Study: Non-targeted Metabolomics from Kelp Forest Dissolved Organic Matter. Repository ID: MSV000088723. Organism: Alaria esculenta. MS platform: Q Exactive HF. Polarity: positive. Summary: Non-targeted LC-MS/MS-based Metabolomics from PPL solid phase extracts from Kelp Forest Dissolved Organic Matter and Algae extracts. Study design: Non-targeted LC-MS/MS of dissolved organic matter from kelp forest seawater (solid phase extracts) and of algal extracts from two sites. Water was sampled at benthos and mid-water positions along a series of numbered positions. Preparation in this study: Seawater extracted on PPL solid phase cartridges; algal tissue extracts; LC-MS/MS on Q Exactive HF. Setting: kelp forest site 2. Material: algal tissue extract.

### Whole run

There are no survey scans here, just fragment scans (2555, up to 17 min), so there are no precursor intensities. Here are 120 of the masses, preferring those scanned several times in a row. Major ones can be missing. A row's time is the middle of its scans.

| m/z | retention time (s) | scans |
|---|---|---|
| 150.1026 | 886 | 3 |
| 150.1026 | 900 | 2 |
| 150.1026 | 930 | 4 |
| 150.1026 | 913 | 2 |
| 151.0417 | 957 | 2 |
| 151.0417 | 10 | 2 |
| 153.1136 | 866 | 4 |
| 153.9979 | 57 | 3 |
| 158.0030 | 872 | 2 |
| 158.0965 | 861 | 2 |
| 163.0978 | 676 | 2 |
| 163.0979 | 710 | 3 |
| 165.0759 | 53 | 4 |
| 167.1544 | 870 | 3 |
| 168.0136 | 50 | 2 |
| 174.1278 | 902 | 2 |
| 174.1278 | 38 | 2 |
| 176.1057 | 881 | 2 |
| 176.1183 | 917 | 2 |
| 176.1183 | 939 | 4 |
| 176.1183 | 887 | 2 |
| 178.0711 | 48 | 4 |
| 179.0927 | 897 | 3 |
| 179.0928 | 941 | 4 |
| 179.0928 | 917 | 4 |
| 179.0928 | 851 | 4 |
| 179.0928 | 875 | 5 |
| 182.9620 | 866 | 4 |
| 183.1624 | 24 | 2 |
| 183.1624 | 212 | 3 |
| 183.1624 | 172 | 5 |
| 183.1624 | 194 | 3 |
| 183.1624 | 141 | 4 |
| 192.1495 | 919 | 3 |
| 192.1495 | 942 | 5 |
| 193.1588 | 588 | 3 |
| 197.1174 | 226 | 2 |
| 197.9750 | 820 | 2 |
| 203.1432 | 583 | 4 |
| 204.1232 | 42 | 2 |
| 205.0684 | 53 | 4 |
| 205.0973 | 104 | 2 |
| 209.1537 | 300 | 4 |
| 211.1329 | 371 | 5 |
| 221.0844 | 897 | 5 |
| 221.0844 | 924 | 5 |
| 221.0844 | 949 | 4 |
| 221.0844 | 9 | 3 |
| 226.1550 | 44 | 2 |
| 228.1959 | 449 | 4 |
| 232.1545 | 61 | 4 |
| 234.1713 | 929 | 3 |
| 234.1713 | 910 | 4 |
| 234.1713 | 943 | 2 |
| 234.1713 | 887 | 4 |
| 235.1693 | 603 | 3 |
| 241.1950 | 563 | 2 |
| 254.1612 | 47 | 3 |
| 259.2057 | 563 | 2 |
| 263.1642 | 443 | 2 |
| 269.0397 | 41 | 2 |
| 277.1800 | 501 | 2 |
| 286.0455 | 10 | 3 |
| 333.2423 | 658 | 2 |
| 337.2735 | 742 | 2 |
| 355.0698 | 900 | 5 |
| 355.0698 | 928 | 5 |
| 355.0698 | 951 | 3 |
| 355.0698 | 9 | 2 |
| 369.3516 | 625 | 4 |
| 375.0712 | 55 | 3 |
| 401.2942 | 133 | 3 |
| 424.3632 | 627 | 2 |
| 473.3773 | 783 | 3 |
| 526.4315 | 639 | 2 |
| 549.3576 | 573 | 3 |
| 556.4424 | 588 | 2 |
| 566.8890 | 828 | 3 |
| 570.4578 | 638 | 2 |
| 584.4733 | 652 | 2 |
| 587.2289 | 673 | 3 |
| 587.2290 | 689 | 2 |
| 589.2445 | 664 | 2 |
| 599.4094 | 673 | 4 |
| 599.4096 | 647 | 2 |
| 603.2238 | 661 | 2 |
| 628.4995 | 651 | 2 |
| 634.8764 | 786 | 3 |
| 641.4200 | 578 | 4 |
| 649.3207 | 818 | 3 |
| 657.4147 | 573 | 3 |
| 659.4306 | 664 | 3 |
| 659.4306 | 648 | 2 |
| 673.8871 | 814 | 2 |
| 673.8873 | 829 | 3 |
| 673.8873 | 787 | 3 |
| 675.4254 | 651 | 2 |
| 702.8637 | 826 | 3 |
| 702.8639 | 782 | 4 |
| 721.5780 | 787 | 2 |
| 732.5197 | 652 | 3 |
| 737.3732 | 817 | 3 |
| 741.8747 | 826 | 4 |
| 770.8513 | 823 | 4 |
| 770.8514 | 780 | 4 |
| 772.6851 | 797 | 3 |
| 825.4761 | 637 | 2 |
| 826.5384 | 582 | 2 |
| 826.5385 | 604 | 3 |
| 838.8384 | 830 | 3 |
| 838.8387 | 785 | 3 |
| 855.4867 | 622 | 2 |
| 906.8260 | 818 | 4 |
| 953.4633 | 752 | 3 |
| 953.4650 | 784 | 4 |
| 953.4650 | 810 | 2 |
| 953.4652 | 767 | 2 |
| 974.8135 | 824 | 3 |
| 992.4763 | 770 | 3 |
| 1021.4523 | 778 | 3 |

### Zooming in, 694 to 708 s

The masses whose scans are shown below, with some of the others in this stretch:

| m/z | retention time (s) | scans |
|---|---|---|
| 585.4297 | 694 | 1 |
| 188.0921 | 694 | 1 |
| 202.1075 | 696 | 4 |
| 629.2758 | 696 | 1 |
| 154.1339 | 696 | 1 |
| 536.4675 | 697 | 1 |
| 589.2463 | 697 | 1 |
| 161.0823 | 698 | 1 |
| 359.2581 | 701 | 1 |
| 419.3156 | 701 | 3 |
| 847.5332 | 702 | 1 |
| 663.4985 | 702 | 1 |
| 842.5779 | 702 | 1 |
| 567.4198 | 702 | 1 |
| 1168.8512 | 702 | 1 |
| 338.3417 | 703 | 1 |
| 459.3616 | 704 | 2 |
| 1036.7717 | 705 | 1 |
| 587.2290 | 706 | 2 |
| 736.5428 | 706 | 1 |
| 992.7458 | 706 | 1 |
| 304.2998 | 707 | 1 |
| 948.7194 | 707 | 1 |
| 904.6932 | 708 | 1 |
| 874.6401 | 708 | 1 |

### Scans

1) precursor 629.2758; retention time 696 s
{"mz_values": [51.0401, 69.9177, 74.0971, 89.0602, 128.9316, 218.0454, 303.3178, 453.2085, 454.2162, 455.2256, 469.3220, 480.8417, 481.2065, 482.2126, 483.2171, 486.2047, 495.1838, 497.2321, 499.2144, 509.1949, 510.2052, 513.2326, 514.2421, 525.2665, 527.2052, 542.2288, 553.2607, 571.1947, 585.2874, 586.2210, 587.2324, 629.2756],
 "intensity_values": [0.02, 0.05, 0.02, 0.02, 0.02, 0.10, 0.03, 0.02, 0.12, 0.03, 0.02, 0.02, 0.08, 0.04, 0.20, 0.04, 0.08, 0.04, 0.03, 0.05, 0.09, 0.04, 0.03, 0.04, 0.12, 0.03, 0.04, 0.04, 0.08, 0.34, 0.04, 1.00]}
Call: Precursor loses CO2 to 585.2874. Fragments with one fitting formula: 89.0602 C4H9O2+, 74.0971 C4H12N+.

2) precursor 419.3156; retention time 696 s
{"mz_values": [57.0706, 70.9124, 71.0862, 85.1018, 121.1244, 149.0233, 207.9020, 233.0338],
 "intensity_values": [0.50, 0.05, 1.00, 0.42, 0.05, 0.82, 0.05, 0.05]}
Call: C26H43O4+; most likely C26H42O4 as [M+H]+. No structure assigned. Confidence 0.97. Class: Benzene and substituted derivatives.
Annotated peaks:
- m/z 57.0706 C4H9+
- m/z 71.0862 C5H11+
- m/z 85.1018 C6H13+
- m/z 149.0233 C8H5O3+

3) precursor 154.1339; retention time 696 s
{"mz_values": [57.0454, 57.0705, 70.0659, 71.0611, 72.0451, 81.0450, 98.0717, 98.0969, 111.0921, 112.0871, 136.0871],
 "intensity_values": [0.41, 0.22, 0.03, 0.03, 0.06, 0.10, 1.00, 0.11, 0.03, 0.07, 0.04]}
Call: C8H16N3+; most likely C8H15N3 as [M+H]+. No structure assigned. Confidence 0.95.
Annotated peaks:
- m/z 57.0454 C2H5N2+ loss of C6H11N
- m/z 57.0705 C4H9+ loss of C4H7N3
- m/z 81.0450 C4H5N2+ loss of C4H11N
- m/z 98.0717 C4H8N3+ loss of C4H8
- m/z 98.0969 C6H12N+ loss of C2H4N2
- m/z 112.0871 C5H10N3+ loss of C3H6

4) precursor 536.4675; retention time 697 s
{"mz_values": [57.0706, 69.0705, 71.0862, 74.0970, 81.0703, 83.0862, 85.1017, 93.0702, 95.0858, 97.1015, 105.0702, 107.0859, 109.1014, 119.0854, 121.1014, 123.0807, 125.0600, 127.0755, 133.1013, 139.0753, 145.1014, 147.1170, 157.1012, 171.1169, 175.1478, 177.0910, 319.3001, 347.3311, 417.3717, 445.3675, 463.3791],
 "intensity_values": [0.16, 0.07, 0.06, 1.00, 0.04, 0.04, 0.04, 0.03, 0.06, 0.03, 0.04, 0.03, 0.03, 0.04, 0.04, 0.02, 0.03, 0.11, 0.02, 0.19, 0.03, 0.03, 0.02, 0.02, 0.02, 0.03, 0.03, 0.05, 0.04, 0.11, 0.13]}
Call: Best ion formula, uncertain: C33H62NO4+. Confidence 0.60.
Annotated peaks:
- m/z 57.0706 C4H9+
- m/z 69.0705 C5H9+
- m/z 71.0862 C5H11+
- m/z 81.0703 C6H9+
- m/z 85.1017 C6H13+
- m/z 95.0858 C7H11+
- m/z 119.0854 C9H11+
- m/z 127.0755 C7H11O2+
- m/z 139.0753 C8H11O2+
- m/z 347.3311 C24H43O+
- m/z 463.3791 C29H51O4+ loss of C4H11N

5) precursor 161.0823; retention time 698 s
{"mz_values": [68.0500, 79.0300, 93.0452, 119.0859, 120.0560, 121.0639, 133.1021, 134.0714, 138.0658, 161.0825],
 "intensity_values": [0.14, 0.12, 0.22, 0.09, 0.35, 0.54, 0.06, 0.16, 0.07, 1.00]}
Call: Ion formula C8H9N4+; adduct and structure open. Confidence 1.00.
Annotated peaks:
- m/z 68.0500 C4H6N+ loss of C4H3N3
- m/z 79.0300 C4H3N2+ loss of C4H6N2
- m/z 93.0452 C5H5N2+ loss of C3H4N2
- m/z 120.0560 C6H6N3+ loss of C2H3N
- m/z 121.0639 C6H7N3+•
- m/z 134.0714 C7H8N3+ loss of HCN
- m/z 161.0825 C8H9N4+ (precursor)

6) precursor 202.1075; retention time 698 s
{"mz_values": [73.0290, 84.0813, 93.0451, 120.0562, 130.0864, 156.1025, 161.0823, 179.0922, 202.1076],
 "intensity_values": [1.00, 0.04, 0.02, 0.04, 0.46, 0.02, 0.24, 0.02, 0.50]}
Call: Ion formula C9H16NO4+; adduct and structure open. Confidence 0.99. Class: Carboxylic acids and derivatives.
Annotated peaks:
- m/z 73.0290 C3H5O2+
- m/z 130.0864 C6H12NO2+ loss of C3H4O2
- m/z 161.0823 C7H13O4+ loss of C2H3N
- m/z 202.1076 C9H16NO4+ (precursor)

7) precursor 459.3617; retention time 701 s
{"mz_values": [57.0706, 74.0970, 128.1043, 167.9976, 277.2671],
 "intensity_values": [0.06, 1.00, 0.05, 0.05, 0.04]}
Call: Fragments with one fitting formula: 74.0970 C4H12N+. Formula candidates: C25H51N2O3S+, score 0.11.

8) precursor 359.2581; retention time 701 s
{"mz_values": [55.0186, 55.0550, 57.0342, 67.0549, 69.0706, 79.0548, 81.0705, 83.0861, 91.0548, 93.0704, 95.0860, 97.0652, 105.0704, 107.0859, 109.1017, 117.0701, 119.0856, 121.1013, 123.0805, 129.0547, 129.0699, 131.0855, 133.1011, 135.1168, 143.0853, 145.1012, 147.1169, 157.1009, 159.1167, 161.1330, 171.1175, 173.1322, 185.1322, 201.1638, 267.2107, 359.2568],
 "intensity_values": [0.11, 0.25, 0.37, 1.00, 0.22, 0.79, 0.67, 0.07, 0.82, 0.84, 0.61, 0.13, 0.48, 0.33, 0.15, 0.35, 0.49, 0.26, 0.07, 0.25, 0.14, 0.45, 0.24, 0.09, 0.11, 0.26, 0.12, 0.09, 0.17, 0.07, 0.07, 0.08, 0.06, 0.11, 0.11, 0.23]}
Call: Ion formula C23H35O3+; adduct and structure open. Confidence 1.00.
Annotated peaks:
- m/z 55.0186 C3H3O+
- m/z 55.0550 C4H7+
- m/z 57.0342 C3H5O+
- m/z 67.0549 C5H7+
- m/z 69.0706 C5H9+
- m/z 79.0548 C6H7+
- m/z 81.0705 C6H9+
- m/z 83.0861 C6H11+
- m/z 91.0548 C7H7+
- m/z 93.0704 C7H9+
- m/z 95.0860 C7H11+
- m/z 97.0652 C6H9O+
- m/z 105.0704 C8H9+
- m/z 107.0859 C8H11+
- m/z 109.1017 C8H13+
- m/z 117.0701 C9H9+
- m/z 119.0856 C9H11+
- m/z 121.1013 C9H13+
- m/z 123.0805 C8H11O+
- m/z 129.0547 C6H9O3+
- m/z 129.0699 C10H9+
- m/z 131.0855 C10H11+
- m/z 133.1011 C10H13+
- m/z 135.1168 C10H15+
- m/z 143.0853 C11H11+
- m/z 145.1012 C11H13+
- m/z 147.1169 C11H15+
- m/z 157.1009 C12H13+
- m/z 159.1167 C12H15+
- m/z 161.1330 C12H17+
- m/z 171.1175 C13H15+
- m/z 173.1322 C13H17+
- m/z 185.1322 C14H17+
- m/z 201.1638 C15H21+
- m/z 267.2107 C20H27+ loss of C3H8O3
- m/z 359.2568 C23H35O3+ (precursor)

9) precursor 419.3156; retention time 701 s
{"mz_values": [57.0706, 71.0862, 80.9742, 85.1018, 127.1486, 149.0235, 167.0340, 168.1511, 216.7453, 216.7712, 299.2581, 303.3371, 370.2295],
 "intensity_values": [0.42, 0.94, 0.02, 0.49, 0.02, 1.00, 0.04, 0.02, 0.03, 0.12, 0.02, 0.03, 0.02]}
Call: C26H43O4+; most likely C26H42O4 as [M+H]+. No structure assigned. Confidence 0.97. Class: Benzene and substituted derivatives.
Annotated peaks:
- m/z 57.0706 C4H9+
- m/z 71.0862 C5H11+
- m/z 85.1018 C6H13+
- m/z 149.0235 C8H5O3+

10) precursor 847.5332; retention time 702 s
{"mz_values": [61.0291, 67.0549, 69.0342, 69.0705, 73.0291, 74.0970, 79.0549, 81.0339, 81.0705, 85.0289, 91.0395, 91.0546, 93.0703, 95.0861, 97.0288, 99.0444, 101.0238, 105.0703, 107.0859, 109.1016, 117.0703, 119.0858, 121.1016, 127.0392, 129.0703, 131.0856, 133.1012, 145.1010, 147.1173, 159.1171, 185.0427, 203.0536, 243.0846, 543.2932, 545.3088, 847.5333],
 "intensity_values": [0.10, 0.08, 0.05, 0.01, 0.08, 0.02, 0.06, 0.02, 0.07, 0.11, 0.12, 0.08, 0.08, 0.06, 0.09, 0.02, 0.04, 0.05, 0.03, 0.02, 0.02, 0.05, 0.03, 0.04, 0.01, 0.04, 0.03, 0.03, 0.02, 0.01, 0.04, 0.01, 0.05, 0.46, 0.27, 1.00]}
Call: Fragments with one fitting formula: 133.1012 C10H13+, 131.0856 C10H11+, 127.0392 C6H7O3+, 121.1016 C9H13+, 119.0858 C9H11+, 117.0703 C9H9+, 107.0859 C8H11+, 105.0703 C8H9+, 101.0238 C4H5O3+, 97.0288 C5H5O2+, 95.0861 C7H11+, 93.0703 C7H9+, 91.0546 C7H7+, 91.0395 C3H7O3+, 85.0289 C4H5O2+, 81.0705 C6H9+, 79.0549 C6H7+, 74.0970 C4H12N+, 73.0291 C3H5O2+, 69.0342 C4H5O+.

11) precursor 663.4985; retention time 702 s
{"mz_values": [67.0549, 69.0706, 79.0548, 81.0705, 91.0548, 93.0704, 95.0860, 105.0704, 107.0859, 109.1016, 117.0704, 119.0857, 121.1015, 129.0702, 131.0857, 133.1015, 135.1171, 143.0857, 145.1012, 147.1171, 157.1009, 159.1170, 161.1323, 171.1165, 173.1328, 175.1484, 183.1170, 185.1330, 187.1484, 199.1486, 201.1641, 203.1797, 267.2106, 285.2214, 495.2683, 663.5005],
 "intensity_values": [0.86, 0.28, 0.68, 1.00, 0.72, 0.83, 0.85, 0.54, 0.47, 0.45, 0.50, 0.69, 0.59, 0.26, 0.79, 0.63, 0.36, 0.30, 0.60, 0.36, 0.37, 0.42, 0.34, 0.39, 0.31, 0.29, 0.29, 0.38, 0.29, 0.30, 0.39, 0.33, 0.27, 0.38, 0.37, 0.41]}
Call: Best ion formula, uncertain: C43H67O5+.
Annotated peaks:
- m/z 67.0549 C5H7+
- m/z 69.0706 C5H9+
- m/z 79.0548 C6H7+
- m/z 81.0705 C6H9+
- m/z 91.0548 C7H7+
- m/z 93.0704 C7H9+
- m/z 95.0860 C7H11+
- m/z 105.0704 C8H9+
- m/z 107.0859 C8H11+
- m/z 109.1016 C8H13+
- m/z 117.0704 C9H9+
- m/z 119.0857 C9H11+
- m/z 121.1015 C9H13+
- m/z 129.0702 C10H9+
- m/z 131.0857 C10H11+
- m/z 133.1015 C10H13+
- m/z 135.1171 C10H15+
- m/z 143.0857 C11H11+
- m/z 145.1012 C11H13+
- m/z 147.1171 C11H15+
- m/z 157.1009 C12H13+
- m/z 159.1170 C12H15+
- m/z 161.1323 C12H17+
- m/z 171.1165 C13H15+
- m/z 173.1328 C13H17+
- m/z 175.1484 C13H19+
- m/z 183.1170 C14H15+
- m/z 185.1330 C14H17+
- m/z 187.1484 C14H19+
- m/z 199.1486 C15H19+
- m/z 201.1641 C15H21+
- m/z 203.1797 C15H23+
- m/z 267.2106 C20H27+
- m/z 285.2214 C20H29O+
- m/z 663.5005 C43H67O5+ (precursor)

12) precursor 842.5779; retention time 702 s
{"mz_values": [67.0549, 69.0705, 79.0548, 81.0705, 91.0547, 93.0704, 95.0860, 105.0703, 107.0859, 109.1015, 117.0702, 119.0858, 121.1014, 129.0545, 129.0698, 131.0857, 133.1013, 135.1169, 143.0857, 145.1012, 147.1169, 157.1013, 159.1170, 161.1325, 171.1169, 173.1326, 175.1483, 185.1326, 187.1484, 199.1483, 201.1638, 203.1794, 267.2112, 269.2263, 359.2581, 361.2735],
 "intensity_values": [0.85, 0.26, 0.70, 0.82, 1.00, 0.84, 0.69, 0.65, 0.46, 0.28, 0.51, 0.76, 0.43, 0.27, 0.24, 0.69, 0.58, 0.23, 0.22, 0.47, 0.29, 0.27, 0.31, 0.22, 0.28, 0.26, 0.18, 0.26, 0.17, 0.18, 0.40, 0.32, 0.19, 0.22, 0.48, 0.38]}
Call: Fragments with one fitting formula: 173.1326 C13H17+, 171.1169 C13H15+, 159.1170 C12H15+, 157.1013 C12H13+, 147.1169 C11H15+, 145.1012 C11H13+, 143.0857 C11H11+, 135.1169 C10H15+, 133.1013 C10H13+, 131.0857 C10H11+, 121.1014 C9H13+, 119.0858 C9H11+, 117.0702 C9H9+, 109.1015 C8H13+, 107.0859 C8H11+, 105.0703 C8H9+, 95.0860 C7H11+, 93.0704 C7H9+, 91.0547 C7H7+, 81.0705 C6H9+, 79.0548 C6H7+, 69.0705 C5H9+, 67.0549 C5H7+.

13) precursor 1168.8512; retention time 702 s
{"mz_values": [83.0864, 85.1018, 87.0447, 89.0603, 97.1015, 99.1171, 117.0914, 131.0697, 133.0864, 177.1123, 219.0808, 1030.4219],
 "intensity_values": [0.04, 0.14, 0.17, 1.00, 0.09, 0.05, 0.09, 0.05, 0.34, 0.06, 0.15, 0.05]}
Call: Tentatively CCCCCCCCCCCCCCCCCCOCCOCCOCCOCCOCCOCCOCCOCCOCCOCCOCCOCCOCCOCCOCCOCCOCCOCCOCCOCCO or a related isomer (C58H118O21, [M+NH4]+). Confidence 0.52.
Annotated peaks:
- m/z 83.0864 C6H11+
- m/z 85.1018 C6H13+
- m/z 87.0447 C4H7O2+
- m/z 89.0603 C4H9O2+
- m/z 97.1015 C7H13+
- m/z 99.1171 C7H15+
- m/z 117.0914 C6H13O2+
- m/z 131.0697 C6H11O3+
- m/z 133.0864 C6H13O3+
- m/z 177.1123 C8H17O4+
- m/z 219.0808 C16H11O+

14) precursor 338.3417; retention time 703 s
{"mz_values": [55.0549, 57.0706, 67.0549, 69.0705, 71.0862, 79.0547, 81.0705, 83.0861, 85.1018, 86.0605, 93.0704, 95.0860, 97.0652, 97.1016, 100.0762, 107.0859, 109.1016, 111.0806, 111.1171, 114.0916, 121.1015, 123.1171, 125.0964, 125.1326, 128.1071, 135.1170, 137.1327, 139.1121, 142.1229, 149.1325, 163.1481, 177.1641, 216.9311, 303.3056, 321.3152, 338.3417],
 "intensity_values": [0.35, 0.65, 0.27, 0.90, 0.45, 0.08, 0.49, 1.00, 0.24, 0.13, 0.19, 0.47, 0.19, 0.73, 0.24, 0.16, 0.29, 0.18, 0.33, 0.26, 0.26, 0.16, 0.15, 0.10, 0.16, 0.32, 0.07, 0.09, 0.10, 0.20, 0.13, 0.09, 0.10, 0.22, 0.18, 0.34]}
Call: C22H44NO+; most likely C22H43NO as [M+H]+. No structure assigned. Confidence 0.94. Class: Fatty Acyls.
Annotated peaks:
- m/z 55.0549 C4H7+
- m/z 57.0706 C4H9+
- m/z 67.0549 C5H7+
- m/z 69.0705 C5H9+
- m/z 71.0862 C5H11+
- m/z 79.0547 C6H7+
- m/z 81.0705 C6H9+
- m/z 83.0861 C6H11+
- m/z 85.1018 C6H13+
- m/z 86.0605 C4H8NO+
- m/z 93.0704 C7H9+
- m/z 95.0860 C7H11+
- m/z 97.0652 C6H9O+
- m/z 97.1016 C7H13+
- m/z 100.0762 C5H10NO+
- m/z 107.0859 C8H11+
- m/z 109.1016 C8H13+
- m/z 111.0806 C7H11O+
- m/z 111.1171 C8H15+
- m/z 114.0916 C6H12NO+
- m/z 121.1015 C9H13+
- m/z 123.1171 C9H15+
- m/z 125.0964 C8H13O+
- m/z 125.1326 C9H17+
- m/z 128.1071 C7H14NO+
- m/z 135.1170 C10H15+
- m/z 137.1327 C10H17+
- m/z 139.1121 C9H15O+
- m/z 142.1229 C8H16NO+
- m/z 149.1325 C11H17+
- m/z 163.1481 C12H19+
- m/z 177.1641 C13H21+
- m/z 303.3056 C22H39+ loss of H2O + NH3
- m/z 338.3417 C22H44NO+ (precursor)

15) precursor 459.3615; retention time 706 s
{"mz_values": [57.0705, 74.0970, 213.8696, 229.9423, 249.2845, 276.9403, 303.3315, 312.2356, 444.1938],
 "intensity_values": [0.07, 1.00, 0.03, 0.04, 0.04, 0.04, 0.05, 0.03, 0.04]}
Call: Fragments with one fitting formula: 74.0970 C4H12N+. Formula candidates: C25H51N2O3S+, score 0.12.

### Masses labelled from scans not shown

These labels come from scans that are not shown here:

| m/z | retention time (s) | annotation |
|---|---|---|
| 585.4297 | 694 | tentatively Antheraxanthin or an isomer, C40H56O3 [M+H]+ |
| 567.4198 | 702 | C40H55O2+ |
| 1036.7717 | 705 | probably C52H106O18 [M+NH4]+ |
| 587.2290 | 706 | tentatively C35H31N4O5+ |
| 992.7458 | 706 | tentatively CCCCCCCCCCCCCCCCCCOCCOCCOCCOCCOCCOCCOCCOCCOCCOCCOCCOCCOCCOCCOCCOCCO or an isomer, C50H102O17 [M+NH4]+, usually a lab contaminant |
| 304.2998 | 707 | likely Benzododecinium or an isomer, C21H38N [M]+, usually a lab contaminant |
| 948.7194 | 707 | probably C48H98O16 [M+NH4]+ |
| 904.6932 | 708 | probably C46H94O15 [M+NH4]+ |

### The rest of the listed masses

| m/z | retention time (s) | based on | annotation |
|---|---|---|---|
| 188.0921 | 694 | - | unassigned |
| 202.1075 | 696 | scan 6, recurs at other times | C9H16NO4+ (perhaps background, or a peak's tail) |
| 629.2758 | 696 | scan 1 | unassigned |
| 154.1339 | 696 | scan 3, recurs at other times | probably C8H15N3 [M+H]+ (perhaps background, or a peak's tail) |
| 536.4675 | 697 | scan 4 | tentatively C33H62NO4+ |
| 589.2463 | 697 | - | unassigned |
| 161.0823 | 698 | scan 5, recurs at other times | C8H9N4+ (perhaps background, or a peak's tail) |
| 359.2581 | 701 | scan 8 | C23H35O3+ |
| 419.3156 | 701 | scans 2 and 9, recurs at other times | probably C26H42O4 [M+H]+ (perhaps background, or a peak's tail) |
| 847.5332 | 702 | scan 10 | unassigned |
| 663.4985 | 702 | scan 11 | tentatively C43H67O5+ |
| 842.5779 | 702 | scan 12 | unassigned |
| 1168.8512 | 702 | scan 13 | tentatively CCCCCCCCCCCCCCCCCCOCCOCCOCCOCCOCCOCCOCCOCCOCCOCCOCCOCCOCCOCCOCCOCCOCCOCCOCCOCCO or an isomer, C58H118O21 [M+NH4]+, usually a lab contaminant |
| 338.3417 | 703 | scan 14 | probably C22H43NO [M+H]+ |
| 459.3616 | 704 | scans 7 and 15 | unassigned |
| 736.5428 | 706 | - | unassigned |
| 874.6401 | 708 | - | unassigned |